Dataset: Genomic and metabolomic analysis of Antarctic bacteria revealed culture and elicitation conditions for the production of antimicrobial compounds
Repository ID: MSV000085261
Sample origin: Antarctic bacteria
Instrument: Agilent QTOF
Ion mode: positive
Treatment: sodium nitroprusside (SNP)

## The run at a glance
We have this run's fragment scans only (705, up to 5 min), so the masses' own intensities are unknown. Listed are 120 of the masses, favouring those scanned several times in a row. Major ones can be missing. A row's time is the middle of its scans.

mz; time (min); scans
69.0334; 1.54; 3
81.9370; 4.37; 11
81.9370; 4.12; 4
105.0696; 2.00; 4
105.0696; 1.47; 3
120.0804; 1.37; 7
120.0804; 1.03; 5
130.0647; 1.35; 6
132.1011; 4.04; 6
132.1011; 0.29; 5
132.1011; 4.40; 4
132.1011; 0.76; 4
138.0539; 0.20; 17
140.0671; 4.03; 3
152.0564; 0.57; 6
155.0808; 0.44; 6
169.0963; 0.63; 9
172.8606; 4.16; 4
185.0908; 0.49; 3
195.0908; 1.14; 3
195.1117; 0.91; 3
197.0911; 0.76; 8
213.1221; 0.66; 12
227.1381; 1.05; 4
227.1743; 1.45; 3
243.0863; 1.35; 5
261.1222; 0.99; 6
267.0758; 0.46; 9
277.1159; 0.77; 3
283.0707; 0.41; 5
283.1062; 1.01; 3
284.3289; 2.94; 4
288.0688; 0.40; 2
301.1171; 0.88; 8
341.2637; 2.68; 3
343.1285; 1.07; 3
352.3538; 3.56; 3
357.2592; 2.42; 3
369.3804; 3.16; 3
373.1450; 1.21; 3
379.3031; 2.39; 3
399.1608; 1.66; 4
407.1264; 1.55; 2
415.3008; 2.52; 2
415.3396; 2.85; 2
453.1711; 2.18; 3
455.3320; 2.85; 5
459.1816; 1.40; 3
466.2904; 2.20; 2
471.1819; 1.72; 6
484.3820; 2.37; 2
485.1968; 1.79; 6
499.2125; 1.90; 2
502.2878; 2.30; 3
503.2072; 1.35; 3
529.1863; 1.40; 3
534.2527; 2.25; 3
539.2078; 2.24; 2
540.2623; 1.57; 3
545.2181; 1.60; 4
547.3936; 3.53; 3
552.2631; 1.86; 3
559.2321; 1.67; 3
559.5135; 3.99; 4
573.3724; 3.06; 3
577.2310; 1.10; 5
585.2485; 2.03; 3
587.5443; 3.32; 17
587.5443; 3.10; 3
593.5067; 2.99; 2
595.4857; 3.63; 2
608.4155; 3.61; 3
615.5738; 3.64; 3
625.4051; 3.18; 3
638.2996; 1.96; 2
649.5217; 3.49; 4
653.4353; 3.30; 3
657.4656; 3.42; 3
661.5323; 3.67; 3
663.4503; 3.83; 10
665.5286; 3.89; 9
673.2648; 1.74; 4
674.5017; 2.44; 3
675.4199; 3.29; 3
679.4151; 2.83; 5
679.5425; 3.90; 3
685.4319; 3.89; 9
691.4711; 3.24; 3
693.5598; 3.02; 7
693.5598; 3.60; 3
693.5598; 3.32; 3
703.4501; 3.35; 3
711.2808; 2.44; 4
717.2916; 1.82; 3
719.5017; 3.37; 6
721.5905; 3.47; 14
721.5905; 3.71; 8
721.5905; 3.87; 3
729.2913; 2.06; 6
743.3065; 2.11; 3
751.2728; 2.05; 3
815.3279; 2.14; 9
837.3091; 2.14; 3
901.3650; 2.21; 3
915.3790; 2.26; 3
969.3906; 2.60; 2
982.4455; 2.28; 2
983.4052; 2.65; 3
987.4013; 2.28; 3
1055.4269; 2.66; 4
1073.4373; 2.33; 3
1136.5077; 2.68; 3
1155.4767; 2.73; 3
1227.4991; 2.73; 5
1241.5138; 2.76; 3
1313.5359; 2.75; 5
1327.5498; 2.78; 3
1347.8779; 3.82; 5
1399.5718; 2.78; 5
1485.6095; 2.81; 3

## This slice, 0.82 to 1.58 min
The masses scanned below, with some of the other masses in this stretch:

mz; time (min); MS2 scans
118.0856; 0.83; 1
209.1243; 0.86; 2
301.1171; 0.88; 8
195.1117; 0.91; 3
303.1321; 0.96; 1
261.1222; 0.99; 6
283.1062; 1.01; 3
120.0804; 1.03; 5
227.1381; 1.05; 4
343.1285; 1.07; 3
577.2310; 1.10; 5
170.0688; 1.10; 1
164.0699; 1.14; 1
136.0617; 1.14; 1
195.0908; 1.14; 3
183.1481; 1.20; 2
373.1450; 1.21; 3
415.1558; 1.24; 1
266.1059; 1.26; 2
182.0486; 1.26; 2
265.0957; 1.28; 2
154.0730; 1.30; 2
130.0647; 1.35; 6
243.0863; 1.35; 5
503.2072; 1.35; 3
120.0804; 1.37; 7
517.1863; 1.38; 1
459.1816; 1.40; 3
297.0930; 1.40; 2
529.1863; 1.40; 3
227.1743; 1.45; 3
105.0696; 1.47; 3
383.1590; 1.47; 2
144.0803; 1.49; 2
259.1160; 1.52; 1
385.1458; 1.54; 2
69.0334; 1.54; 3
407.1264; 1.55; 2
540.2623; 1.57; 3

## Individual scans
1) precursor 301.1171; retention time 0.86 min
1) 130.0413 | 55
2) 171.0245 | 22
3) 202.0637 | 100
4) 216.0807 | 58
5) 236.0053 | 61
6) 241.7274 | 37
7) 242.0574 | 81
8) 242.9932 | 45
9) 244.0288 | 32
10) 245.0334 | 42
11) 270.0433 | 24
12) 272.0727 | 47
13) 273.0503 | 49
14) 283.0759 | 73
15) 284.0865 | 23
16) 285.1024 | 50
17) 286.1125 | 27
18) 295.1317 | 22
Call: Best ion formula, uncertain: C16H17N2O4+.

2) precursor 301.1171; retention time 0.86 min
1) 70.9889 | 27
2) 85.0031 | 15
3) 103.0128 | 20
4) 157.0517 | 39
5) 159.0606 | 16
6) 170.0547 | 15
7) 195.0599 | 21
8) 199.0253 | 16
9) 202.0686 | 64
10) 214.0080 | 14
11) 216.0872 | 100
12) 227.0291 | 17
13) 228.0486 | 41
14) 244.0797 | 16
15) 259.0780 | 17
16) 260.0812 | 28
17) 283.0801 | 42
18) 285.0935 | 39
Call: Best ion formula, uncertain: C16H17N2O4+. This scan alone may not settle the call.

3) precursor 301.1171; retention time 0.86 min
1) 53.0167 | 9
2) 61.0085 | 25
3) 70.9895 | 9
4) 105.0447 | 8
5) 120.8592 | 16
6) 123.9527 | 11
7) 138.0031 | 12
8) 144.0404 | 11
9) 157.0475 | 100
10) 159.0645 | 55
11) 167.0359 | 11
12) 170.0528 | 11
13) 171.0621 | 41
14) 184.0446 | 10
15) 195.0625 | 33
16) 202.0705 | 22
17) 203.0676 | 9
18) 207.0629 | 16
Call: Best ion formula, uncertain: C16H17N2O4+. This scan alone may not settle the call. Estimated probability 0.75.
Annotated peaks:
  207.0629 C11H11O4+ (loss of C5H6N2)
  203.0676 C12H11O3+ (loss of C4H6N2O)
  159.0645 C7H11O4+
  157.0475 C7H9O4+
  105.0447 C6H5N2+

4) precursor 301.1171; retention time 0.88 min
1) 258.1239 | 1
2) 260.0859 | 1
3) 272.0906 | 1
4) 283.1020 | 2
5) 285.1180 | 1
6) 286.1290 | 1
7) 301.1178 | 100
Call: Best ion formula, uncertain: C16H17N2O4+. This scan alone may not settle the call.

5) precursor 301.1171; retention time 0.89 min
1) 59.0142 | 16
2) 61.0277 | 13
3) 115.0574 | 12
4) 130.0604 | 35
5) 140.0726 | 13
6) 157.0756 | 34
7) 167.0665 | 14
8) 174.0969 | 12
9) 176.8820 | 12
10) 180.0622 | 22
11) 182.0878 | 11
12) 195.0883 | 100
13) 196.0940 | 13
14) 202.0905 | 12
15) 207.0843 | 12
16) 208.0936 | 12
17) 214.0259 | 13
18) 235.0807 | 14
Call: Ion C16H17N2O4+, likely [M+H]+ of C16H16N2O4; structure open. Estimated probability 0.78.
Annotated peaks:
  157.0756 C10H9N2+
  61.0277 C2H5O2+
  59.0142 C2H3O2+
Possible structures for C16H16N2O4 [M+H]+ (probability):
  Pyridindolol K2, CC(=O)OCc1cc2c([nH]c3ccccc32)c(C(O)CO)n1 15%
  CC(=O)OCc1cc(C=C(C)C(=O)O)nn1-c1ccccc1 8%
  something else 77%

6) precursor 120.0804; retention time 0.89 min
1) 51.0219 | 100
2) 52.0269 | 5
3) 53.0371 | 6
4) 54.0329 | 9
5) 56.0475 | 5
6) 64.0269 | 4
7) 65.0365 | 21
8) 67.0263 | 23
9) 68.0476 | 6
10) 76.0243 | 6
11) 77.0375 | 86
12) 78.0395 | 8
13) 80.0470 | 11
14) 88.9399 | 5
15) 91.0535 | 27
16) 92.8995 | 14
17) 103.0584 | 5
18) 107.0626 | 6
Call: Ion formula C8H10N+; adduct and structure open. This scan alone may not settle the call. Estimated probability 0.98.
Annotated peaks:
  91.0535 C7H7+ (loss of CH3N)
  77.0375 C6H5+ (loss of C2H5N)
  68.0476 C4H6N+ (loss of C4H4)
  54.0329 C3H4N+ (loss of C5H6)
  53.0371 C4H5+ (loss of C4H5N)
  51.0219 C4H3+ (loss of C4H7N)

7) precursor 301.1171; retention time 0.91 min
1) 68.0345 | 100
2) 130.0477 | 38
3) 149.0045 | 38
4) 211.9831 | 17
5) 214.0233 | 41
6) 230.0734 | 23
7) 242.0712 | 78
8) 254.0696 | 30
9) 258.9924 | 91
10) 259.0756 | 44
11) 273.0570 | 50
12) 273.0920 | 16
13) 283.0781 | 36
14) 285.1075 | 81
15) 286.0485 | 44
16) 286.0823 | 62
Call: Best ion formula, uncertain: C16H17N2O4+. This scan alone may not settle the call.

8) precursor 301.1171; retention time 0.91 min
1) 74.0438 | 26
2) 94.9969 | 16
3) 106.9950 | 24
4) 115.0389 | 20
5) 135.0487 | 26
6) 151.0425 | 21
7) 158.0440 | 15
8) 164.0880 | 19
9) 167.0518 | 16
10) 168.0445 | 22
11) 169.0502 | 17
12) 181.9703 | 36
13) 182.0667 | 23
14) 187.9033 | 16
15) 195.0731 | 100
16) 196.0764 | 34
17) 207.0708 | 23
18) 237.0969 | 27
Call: Best ion formula, uncertain: C16H17N2O4+. This scan alone may not settle the call. Much of the strong signal is not assigned to this ion.

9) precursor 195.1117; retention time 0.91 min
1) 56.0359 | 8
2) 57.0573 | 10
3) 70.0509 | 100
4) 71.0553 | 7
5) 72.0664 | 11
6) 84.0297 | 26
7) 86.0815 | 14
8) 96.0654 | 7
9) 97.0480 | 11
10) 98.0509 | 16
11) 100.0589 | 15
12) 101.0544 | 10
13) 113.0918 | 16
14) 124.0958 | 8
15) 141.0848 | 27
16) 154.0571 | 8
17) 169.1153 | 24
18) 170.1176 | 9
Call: Best ion formula, uncertain: C10H15N2O2+. This scan alone may not settle the call. Much of the strong signal is not assigned to this ion.

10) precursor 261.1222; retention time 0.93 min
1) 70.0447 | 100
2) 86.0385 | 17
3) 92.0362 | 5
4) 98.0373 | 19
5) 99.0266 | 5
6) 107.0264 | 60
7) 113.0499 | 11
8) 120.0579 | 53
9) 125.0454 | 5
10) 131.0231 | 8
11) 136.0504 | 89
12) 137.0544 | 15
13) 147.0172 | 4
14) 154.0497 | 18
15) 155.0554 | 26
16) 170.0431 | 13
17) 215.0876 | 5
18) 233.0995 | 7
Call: Ion formula C14H17N2O3+; adduct and structure open. This scan alone may not settle the call. Much of the strong signal is not assigned to this ion.

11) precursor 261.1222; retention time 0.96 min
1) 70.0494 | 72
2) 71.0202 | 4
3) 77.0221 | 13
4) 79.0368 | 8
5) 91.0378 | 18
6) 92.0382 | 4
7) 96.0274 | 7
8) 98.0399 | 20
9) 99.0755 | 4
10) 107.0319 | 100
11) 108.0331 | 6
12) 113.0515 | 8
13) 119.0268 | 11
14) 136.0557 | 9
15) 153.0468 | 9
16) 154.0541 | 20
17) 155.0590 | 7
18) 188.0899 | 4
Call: Ion formula C14H17N2O3+; adduct and structure open. This scan alone may not settle the call. Much of the strong signal is not assigned to this ion.

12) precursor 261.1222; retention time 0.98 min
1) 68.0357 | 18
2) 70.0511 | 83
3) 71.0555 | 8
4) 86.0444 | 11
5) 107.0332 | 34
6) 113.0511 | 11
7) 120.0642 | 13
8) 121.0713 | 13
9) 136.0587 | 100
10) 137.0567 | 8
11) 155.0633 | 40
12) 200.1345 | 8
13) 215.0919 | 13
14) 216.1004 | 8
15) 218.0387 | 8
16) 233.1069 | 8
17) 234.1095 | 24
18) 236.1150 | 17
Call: Ion formula C14H17N2O3+; adduct and structure open. This scan alone may not settle the call.

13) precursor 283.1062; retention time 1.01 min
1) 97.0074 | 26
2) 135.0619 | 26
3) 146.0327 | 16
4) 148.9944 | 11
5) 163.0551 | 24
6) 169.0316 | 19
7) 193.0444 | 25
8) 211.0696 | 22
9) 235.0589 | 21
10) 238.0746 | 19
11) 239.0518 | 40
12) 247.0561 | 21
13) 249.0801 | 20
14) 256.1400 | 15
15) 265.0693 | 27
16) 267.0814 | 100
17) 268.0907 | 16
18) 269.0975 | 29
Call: Ion formula C16H15N2O3+; adduct and structure open. This scan alone may not settle the call.

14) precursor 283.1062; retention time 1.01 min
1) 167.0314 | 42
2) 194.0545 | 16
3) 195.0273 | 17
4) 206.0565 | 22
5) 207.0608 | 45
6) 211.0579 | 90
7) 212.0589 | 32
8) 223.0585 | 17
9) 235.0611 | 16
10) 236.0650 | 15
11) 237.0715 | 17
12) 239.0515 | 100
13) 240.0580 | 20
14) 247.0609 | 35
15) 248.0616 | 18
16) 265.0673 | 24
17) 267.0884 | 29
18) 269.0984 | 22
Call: Ion formula C16H15N2O3+; adduct and structure open. This scan alone may not settle the call. Much of the strong signal is not assigned to this ion.

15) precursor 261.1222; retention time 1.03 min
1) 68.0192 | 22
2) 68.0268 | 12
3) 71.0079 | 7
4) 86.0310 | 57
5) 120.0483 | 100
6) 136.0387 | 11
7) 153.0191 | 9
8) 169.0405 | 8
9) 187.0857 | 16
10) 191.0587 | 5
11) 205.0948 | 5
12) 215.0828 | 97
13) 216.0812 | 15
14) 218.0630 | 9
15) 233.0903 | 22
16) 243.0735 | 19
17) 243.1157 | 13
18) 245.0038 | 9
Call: Ion formula C14H17N2O3+; adduct and structure open.

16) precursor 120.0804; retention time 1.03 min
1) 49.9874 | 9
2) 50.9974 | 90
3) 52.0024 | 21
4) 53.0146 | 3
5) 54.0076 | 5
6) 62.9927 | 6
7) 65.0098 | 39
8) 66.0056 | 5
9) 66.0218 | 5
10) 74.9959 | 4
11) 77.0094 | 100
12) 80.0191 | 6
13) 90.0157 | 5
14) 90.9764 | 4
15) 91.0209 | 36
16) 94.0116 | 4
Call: Best ion formula, uncertain: C8H10N+. This scan alone may not settle the call. Much of the strong signal is not assigned to this ion.

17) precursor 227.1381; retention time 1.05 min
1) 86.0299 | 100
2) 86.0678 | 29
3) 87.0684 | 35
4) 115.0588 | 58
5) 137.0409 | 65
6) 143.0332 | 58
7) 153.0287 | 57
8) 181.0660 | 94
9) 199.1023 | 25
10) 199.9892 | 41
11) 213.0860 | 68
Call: Best ion formula, uncertain: C11H19N2O3+. This scan alone may not settle the call.

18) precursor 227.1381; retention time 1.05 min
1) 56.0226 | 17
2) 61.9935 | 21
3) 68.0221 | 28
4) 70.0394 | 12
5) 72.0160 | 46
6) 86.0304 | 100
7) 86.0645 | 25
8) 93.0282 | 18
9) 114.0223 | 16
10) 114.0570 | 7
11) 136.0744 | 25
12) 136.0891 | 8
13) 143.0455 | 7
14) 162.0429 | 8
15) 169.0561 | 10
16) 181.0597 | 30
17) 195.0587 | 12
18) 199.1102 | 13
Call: Best ion formula, uncertain: C11H19N2O3+. This scan alone may not settle the call. Much of the strong signal is not assigned to this ion.

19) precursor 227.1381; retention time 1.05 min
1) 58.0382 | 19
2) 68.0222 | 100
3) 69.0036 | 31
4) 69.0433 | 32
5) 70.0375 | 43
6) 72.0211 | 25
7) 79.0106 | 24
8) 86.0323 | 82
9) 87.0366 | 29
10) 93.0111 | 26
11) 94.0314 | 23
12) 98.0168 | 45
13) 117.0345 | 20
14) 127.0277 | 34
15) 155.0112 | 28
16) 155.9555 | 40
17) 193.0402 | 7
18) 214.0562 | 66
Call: Best ion formula, uncertain: C11H19N2O3+. This scan alone may not settle the call. Much of the strong signal is not assigned to this ion.

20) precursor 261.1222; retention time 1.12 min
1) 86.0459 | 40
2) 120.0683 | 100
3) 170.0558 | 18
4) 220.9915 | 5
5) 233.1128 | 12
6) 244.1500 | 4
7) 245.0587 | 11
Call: Best ion formula, uncertain: C14H17N2O3+. This scan alone may not settle the call. Estimated probability 0.82.
Possible structures for C14H16N2O3 [M+H]+ (probability):
  O=C1NC(Cc2ccccc2)C(=O)N2CCC(O)C12 10%
  cyclo(Phe-4-Hyp), O=C1C(Cc2ccccc2)N=C(O)C2CC(O)CN12 4%
  cyclo(-L-Phe-D-6-Hyp), O=C1C(Cc2ccccc2)N=C(O)C2(O)CCCN12 3%
  something else 83%

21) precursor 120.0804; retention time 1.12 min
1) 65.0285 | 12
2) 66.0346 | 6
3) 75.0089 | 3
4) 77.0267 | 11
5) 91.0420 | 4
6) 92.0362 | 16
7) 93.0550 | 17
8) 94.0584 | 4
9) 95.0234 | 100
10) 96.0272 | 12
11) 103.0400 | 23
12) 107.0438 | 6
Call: Best ion formula, uncertain: C8H10N+.

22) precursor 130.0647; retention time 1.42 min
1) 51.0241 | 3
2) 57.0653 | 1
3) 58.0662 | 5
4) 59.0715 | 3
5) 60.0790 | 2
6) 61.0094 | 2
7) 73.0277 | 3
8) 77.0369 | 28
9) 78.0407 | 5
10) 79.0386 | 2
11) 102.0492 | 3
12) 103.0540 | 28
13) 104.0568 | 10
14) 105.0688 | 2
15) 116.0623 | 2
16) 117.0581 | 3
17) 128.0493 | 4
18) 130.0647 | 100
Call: Ion C9H8N+, likely [M+H]+ of C9H7N; structure open. This scan alone may not settle the call. Estimated probability 0.77.
Annotated peaks:
  130.0647 C9H8N+ precursor
  103.0540 C8H7+ (loss of HCN)
  77.0369 C6H5+ (loss of C3H3N)
  51.0241 C4H3+ (loss of C5H5N)
Possible structures for C9H7N [M+H]+ (probability):
  Isoquinoline, c1ccc2cnccc2c1 33%
  Quinoline, c1ccc2ncccc2c1 8%
  something else 59%

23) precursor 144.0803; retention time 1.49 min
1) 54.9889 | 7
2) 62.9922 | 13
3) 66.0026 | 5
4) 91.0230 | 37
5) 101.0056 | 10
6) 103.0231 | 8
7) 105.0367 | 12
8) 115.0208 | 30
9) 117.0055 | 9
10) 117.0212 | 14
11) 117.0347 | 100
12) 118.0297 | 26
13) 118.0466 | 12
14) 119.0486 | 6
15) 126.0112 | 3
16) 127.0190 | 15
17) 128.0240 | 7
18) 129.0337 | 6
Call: Best ion formula, uncertain: C10H10N+. This scan alone may not settle the call.

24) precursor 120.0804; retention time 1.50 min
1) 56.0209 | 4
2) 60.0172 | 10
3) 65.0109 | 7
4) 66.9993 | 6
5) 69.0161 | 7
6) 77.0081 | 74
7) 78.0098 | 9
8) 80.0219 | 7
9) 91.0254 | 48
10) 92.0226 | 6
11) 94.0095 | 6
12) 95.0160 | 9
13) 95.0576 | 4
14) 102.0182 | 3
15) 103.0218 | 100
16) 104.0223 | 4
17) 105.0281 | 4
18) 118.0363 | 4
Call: Best ion formula, uncertain: C8H10N+. Much of the strong signal is not assigned to this ion.

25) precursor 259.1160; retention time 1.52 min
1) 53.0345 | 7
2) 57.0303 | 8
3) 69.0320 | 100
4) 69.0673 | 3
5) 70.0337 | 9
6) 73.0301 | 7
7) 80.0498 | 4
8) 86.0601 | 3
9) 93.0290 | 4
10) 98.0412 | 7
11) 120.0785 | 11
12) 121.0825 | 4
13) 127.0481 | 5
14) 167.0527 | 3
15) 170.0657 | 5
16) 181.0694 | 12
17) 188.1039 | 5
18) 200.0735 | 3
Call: Best ion formula, uncertain: C12H19O6+. Estimated probability 0.57.
Annotated peaks:
  181.0694 C6H13O6+ (loss of C6H6)
  69.0320 C4H5O+

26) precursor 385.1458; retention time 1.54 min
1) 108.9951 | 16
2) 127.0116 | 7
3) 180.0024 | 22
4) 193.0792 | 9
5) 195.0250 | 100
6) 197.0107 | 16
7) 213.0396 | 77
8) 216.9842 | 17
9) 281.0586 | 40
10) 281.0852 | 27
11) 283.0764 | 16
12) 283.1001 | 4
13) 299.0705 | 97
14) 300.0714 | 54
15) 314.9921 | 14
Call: [M+Na]+ of C16H26O9, probably CC(O)CC(=O)OC(C)CC(=O)OC(C)CC(=O)OC(C)CC(=O)O. Estimated probability 0.74. Likely class: Carboxylic acids and derivatives. This scan alone may not settle the call.
Annotated peaks:
  299.0705 C11H16NaO8+ (loss of C5H10O)
  283.0764 C11H16NaO7+
  213.0396 C9H9O6+
  195.0250 C7H8NaO5+
Possible structures for C16H26O9 [M+Na]+ (probability):
  CC(O)CC(=O)OC(C)CC(=O)OC(C)CC(=O)OC(C)CC(=O)O 74%
  something else 26%

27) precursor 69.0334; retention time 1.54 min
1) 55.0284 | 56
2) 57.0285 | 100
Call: Best ion formula, uncertain: C4H5O+. Possibly formed in the source.

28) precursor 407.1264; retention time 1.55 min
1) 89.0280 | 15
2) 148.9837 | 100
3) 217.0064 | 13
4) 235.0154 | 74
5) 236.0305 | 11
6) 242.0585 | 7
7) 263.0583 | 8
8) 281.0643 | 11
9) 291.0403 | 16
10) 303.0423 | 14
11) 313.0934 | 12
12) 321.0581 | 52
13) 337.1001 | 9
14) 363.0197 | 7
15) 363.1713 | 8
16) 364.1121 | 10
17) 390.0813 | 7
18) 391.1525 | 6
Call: Comes out with scan 26, and together they fit one molecule, C16H26O9, as [M+Na]+ there and [M+2Na-H]+ here. Without that clue: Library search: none. Candidate ion formulas, none certain: C19H23N2O6S+, score 0.22.

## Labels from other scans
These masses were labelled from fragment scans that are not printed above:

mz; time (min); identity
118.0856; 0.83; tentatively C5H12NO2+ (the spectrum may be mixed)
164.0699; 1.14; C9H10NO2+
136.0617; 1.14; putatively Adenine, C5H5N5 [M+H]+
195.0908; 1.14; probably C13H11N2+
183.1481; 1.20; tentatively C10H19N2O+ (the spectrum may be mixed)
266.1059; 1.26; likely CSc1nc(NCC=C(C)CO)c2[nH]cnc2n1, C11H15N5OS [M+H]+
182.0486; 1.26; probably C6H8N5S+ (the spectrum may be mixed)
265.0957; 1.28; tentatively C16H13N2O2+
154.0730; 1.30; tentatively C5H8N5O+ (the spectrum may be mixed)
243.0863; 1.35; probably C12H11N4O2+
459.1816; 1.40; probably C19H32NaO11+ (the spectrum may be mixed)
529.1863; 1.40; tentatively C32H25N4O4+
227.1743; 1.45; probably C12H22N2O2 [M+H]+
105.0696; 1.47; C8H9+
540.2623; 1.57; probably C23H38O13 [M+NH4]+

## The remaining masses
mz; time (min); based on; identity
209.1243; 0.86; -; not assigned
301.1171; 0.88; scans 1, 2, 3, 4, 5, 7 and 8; probably C16H16N2O4 [M+H]+
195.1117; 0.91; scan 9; tentatively C10H15N2O2+ (the spectrum may be mixed)
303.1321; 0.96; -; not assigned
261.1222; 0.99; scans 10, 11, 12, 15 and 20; probably C14H17N2O3+ (the spectrum may be mixed)
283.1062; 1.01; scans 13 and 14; probably C16H15N2O3+
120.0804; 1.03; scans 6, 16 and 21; probably C8H10N+
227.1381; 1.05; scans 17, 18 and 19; tentatively C11H19N2O3+
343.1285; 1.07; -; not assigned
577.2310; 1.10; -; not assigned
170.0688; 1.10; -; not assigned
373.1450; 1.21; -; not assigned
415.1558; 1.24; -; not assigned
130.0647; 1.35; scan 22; probably C9H7N [M+H]+
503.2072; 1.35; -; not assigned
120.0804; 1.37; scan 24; tentatively C8H10N+ (the spectrum may be mixed)
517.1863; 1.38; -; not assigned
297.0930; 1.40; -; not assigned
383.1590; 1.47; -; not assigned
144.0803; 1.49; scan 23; tentatively C10H10N+
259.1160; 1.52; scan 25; tentatively C12H19O6+
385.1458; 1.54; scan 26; likely CC(O)CC(=O)OC(C)CC(=O)OC(C)CC(=O)OC(C)CC(=O)O, C16H26O9 [M+Na]+
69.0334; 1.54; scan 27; tentatively C4H5O+
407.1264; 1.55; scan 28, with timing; probably [M+2Na-H]+ of the molecule that gives 385.1458 (C16H26O9)

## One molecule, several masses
- At 1.54 min, 2 masses probably come from one molecule, likely CC(O)CC(=O)OC(C)CC(=O)OC(C)CC(=O)OC(C)CC(=O)O (C16H26O9): 385.1458 [M+Na]+ and 407.1264 [M+2Na-H]+.